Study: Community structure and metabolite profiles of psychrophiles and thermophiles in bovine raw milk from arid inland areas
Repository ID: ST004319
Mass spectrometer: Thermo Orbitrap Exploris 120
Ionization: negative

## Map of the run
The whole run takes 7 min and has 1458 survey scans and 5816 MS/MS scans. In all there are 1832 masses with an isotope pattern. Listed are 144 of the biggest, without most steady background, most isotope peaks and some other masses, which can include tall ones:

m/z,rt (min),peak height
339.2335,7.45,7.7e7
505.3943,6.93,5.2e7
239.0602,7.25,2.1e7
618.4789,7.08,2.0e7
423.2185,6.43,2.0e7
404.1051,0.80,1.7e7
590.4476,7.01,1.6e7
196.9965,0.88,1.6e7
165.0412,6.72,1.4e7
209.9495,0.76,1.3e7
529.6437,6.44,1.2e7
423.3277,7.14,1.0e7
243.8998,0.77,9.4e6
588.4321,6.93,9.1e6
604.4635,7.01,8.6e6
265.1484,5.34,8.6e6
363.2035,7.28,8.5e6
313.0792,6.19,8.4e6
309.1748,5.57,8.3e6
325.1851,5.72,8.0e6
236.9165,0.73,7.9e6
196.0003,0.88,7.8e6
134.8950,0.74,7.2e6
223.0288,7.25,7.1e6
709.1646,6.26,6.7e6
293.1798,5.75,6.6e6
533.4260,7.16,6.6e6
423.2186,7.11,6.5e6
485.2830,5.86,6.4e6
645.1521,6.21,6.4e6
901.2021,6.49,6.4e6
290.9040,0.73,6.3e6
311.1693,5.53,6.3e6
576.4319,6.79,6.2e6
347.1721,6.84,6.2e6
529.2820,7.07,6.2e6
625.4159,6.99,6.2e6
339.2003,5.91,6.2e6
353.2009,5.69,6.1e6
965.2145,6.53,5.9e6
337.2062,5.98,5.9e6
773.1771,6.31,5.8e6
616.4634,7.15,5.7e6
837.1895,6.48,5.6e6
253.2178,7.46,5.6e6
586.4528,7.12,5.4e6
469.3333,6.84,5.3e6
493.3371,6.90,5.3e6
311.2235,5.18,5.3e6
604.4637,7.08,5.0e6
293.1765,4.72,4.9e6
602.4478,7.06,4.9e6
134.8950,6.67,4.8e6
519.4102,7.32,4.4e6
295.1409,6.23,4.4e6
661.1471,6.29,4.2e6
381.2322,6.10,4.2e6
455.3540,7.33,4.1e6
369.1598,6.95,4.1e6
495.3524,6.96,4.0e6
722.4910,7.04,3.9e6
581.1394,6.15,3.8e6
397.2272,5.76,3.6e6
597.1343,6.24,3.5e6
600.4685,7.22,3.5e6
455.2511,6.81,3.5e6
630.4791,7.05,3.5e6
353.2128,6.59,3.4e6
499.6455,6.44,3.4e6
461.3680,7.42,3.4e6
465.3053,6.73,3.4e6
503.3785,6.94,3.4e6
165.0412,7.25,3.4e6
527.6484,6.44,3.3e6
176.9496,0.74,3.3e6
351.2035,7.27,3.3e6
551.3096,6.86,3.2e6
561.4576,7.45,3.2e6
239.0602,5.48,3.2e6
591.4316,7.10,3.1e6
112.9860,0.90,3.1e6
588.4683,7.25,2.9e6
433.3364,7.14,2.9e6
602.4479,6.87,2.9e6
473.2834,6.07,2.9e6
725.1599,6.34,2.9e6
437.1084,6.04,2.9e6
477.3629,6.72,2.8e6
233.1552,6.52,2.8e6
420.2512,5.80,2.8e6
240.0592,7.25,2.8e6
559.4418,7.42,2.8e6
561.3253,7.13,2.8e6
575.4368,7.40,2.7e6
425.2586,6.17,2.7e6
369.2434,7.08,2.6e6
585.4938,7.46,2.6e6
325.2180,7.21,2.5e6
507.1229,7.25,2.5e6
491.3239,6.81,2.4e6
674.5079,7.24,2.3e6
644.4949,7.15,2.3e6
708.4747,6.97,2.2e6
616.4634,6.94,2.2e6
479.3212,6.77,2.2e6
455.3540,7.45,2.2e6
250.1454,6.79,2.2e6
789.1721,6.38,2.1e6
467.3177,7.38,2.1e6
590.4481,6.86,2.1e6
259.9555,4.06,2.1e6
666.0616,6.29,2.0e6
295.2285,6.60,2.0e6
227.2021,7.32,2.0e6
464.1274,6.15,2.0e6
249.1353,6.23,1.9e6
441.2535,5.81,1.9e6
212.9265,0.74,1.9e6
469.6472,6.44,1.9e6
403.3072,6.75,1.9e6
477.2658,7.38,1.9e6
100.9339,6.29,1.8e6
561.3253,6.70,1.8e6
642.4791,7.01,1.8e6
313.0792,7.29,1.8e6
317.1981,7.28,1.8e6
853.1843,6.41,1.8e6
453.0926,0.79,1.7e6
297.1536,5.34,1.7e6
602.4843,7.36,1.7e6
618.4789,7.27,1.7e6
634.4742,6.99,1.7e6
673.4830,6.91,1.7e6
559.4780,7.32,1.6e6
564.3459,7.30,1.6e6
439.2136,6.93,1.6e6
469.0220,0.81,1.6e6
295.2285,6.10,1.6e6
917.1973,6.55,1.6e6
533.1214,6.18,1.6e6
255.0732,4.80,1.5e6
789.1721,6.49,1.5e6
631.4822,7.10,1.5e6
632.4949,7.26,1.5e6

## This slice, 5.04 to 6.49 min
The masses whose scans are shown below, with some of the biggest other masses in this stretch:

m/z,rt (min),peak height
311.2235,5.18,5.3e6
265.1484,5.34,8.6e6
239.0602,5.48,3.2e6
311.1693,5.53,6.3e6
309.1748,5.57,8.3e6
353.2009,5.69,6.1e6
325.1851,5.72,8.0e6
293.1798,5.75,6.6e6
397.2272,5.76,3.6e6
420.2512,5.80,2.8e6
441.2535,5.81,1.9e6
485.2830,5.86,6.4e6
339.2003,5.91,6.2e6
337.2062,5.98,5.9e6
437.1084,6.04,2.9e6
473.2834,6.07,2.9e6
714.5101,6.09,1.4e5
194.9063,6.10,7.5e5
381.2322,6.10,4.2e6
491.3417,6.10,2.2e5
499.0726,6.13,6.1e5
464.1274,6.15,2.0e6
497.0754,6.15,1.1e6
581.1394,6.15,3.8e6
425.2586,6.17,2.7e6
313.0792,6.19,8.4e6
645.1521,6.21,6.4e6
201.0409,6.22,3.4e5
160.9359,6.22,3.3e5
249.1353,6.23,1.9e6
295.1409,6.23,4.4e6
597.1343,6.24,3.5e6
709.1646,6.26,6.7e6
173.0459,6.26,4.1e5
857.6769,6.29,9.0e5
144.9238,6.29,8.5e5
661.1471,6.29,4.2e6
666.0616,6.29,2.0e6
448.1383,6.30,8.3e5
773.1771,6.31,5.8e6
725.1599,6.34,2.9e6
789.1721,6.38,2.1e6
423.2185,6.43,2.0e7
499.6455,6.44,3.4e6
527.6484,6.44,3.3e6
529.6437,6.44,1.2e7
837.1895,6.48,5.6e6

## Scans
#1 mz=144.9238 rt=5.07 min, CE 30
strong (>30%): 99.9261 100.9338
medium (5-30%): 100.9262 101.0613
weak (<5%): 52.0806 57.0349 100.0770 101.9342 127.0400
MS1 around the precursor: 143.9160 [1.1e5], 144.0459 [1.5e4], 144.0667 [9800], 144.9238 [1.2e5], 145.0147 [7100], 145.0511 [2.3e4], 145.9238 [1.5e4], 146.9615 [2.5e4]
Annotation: Reads as inorganic or metal-containing ion. Estimated probability 0.80.

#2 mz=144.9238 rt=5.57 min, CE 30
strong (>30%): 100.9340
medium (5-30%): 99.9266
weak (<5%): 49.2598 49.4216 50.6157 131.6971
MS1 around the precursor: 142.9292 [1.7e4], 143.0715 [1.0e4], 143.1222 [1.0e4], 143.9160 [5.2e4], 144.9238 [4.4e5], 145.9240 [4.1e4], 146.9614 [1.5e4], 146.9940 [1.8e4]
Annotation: Reads as inorganic or metal-containing ion. A better scan would help confirm this. Estimated probability 0.78.

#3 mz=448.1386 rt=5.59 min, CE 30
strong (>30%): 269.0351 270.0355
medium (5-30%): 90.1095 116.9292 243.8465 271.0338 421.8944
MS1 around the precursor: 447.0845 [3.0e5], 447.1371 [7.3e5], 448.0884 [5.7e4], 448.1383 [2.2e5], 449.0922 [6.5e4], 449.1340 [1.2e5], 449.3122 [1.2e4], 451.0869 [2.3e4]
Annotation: Tentative formulas, best first: C21H26N3O4S2- 0.17.

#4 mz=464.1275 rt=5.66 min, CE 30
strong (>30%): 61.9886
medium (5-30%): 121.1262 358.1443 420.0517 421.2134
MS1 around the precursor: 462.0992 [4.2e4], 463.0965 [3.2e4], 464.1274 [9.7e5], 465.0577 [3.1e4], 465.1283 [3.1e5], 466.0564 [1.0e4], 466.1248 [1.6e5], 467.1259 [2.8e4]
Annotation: Tentative formulas, best first: C25H23NO6P- 0.16.

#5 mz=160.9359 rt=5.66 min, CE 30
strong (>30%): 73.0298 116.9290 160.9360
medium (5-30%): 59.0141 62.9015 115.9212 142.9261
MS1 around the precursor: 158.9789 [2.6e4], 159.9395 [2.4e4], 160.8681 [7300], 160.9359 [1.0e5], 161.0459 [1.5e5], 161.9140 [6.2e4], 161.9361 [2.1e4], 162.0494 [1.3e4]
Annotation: Reads as inorganic or metal-containing ion. Estimated probability 0.80. The spectrum may be mixed.

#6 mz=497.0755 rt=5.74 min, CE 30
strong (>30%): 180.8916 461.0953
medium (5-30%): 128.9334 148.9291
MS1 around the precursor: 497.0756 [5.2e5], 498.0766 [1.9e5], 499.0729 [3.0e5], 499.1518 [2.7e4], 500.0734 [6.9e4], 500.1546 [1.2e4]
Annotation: Reads as inorganic or metal-containing ion. Estimated probability 0.65.

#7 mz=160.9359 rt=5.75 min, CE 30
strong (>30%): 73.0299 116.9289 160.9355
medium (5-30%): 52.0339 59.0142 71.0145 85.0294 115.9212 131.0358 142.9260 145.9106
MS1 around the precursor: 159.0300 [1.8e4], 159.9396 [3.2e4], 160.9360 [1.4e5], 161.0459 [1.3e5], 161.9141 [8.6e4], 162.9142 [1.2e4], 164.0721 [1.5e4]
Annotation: Reads as inorganic or metal-containing ion. Estimated probability 0.80.

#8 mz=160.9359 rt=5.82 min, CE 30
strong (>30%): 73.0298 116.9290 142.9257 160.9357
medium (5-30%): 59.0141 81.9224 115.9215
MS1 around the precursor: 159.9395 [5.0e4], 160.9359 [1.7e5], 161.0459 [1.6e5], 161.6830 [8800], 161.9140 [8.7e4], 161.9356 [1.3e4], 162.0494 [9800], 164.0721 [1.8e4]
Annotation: Reads as inorganic or metal-containing ion. Estimated probability 0.80. The spectrum may be mixed.

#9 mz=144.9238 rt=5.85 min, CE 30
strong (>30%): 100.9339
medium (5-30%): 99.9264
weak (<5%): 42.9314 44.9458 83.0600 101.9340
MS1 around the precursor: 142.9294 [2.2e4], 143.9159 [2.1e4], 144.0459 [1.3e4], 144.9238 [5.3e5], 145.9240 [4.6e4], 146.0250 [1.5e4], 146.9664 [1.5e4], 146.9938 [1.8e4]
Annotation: Reads as inorganic or metal-containing ion. A better scan would help confirm this. Estimated probability 0.78.

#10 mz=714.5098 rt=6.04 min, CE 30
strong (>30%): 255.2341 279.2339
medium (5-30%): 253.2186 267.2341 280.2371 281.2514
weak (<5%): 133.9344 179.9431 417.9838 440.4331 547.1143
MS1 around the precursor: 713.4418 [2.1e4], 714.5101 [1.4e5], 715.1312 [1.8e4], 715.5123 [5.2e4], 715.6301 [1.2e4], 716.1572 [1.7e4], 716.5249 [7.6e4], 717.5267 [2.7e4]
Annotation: Likely formula C39H74NO8P ([M-H]-, ion C39H73NO8P-). Estimated probability 0.96.
Fragment ions: 279.2339 = C18H31O2- | 267.2341 = C17H31O2- | 255.2341 = C16H31O2- | 253.2186 = C16H29O2-

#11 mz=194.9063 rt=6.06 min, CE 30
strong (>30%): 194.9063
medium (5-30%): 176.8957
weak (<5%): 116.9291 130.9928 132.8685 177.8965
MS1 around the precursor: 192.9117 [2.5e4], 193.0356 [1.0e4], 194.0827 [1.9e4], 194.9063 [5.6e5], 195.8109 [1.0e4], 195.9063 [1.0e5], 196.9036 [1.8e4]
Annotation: Reads as inorganic or metal-containing ion. Estimated probability 0.80.

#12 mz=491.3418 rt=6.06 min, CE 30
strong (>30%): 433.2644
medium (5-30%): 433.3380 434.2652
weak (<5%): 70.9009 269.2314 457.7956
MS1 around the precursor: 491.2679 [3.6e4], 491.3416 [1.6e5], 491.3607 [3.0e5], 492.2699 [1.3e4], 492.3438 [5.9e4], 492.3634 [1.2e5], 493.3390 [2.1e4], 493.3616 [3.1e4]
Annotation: Tentative formulas, best first: C26H51O6S- 0.26. The spectrum may be mixed.

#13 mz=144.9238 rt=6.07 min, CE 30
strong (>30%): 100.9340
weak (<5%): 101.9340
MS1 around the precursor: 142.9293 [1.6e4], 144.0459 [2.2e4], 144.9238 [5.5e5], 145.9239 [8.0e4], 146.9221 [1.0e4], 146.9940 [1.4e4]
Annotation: Reads as inorganic or metal-containing ion. A better scan would help confirm this. Estimated probability 0.78.

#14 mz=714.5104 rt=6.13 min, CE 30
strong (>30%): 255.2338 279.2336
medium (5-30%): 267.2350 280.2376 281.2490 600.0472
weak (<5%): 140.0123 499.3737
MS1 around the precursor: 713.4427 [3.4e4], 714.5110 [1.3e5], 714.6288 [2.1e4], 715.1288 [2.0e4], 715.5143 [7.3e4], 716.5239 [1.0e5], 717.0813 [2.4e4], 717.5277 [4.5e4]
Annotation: PE 16:0_18:2, C39H74NO8P, [M-H]-; phosphatidylethanolamine by its class-specific fragments. Chain lengths come from the fragments; sn-positions and double-bond positions are open.
Fragment ions: 281.2490 = C18H33O2- | 279.2336 = C18H31O2- | 255.2338 = C16H31O2- | 140.0123 = C2H7NO4P-

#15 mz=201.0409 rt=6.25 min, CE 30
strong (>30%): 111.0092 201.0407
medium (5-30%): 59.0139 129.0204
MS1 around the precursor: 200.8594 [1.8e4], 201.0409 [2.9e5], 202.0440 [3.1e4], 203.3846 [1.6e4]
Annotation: The ion is C8H9O6-. Estimated probability 0.99.
Fragment ions: 201.0407 = C8H9O6- precursor | 129.0204 = C5H5O4- (loss of C3H4O2) | 111.0092 = C5H3O3- (loss of C3H6O3) | 59.0139 = C2H3O2-
Possible structures for C8H10O6 [M-H]- (probability): 3-ethoxycarbonylpent-2-enedioic acid, CCOC(=O)C(=CC(=O)O)CC(=O)O (17%) | something else (83%)

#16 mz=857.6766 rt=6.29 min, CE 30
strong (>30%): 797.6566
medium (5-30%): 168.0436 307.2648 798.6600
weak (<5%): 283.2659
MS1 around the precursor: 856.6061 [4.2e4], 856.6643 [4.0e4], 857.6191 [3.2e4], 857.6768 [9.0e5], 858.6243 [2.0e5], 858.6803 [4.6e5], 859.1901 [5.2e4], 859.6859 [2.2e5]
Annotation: [M+HCOO]- of SM 42:2;O2, C47H93N2O6P (rule-based lipid annotation).
Fragment ions: 797.6566 = C46H90N2O6P- (loss of C2H4O2) | 307.2648 = C20H35O2- | 168.0436 = C4H11NO4P-

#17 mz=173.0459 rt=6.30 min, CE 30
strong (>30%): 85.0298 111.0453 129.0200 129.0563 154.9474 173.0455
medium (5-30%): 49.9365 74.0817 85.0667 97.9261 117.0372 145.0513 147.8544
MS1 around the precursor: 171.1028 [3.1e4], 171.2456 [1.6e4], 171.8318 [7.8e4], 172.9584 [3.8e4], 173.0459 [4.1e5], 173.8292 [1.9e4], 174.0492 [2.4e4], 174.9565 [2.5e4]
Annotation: Likely formula C7H10O5 ([M-H]-, ion C7H9O5-). Estimated probability 0.96.
Fragment ions: 173.0455 = C7H9O5- precursor | 145.0513 = C6H9O4- (loss of CO) | 129.0563 = C6H9O3- (loss of CO2) | 129.0200 = C5H5O4- (loss of C2H4O) | 111.0453 = C6H7O2- (loss of CH2O3) | 85.0667 = C5H9O- (loss of C2O4) | 85.0298 = C4H5O2- (loss of C3H4O3)
Possible structures for C7H10O5 [M-H]- (probability): 2-Oxoheptanedioic acid, O=C(O)CCCCC(=O)C(=O)O (30%) | C=C(C(=O)O)C(O)CCC(=O)O (in silico) (5%) | 2-(2-oxoethyl)pentanedioic acid, O=CCC(CCC(=O)O)C(=O)O (4%) | O=C(O)CCC1OC(=O)CC1O (in silico) (3%) | something else (58%)

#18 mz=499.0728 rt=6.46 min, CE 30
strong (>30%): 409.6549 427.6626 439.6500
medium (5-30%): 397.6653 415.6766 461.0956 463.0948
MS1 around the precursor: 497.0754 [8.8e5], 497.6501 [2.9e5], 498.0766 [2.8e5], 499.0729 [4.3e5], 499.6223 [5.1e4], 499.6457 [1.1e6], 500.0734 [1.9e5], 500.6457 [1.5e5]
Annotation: Reads as inorganic or metal-containing ion. Estimated probability 0.65. The spectrum may be mixed.

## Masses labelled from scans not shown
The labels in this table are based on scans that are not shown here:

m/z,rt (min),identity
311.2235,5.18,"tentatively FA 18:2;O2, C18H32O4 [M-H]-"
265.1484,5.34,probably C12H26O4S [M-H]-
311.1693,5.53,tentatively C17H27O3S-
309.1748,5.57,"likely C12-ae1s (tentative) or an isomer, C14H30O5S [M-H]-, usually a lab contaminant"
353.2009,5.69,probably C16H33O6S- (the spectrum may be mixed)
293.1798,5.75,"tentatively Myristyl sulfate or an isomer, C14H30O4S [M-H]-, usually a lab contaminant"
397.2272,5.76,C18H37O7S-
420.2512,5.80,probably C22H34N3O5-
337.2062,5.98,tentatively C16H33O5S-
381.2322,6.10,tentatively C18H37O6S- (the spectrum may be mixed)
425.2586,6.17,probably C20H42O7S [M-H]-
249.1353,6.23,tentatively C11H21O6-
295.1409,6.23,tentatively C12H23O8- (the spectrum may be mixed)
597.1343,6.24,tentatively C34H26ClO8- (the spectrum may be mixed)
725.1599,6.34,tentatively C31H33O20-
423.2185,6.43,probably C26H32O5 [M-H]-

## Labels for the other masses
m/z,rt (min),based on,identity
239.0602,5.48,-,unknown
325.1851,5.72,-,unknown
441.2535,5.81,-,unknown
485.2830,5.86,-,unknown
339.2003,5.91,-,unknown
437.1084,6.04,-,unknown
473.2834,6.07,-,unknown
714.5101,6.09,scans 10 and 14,"PE 16:0_18:2, C39H74NO8P [M-H]-"
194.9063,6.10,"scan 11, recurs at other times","probably an inorganic or metal-containing ion (perhaps background, or a peak's tail)"
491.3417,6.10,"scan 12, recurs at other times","unknown (perhaps background, or a peak's tail)"
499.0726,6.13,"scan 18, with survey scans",probably an isotope peak of 497.0754
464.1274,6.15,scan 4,unknown
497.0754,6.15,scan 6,probably an inorganic or metal-containing ion
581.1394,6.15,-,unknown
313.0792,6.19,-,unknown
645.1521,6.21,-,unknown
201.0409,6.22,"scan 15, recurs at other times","C8H9O6- (perhaps background, or a peak's tail)"
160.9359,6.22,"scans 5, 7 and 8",probably an inorganic or metal-containing ion
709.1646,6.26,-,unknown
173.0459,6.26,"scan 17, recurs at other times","probably C7H10O5 [M-H]- (perhaps background, or a peak's tail)"
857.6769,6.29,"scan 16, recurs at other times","SM 42:2;O2, C47H93N2O6P [M+HCOO]- (perhaps background, or a peak's tail)"
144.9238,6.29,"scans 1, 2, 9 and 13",probably an inorganic or metal-containing ion
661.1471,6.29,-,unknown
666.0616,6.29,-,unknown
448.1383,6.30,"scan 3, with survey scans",probably an isotope peak of 447.1371
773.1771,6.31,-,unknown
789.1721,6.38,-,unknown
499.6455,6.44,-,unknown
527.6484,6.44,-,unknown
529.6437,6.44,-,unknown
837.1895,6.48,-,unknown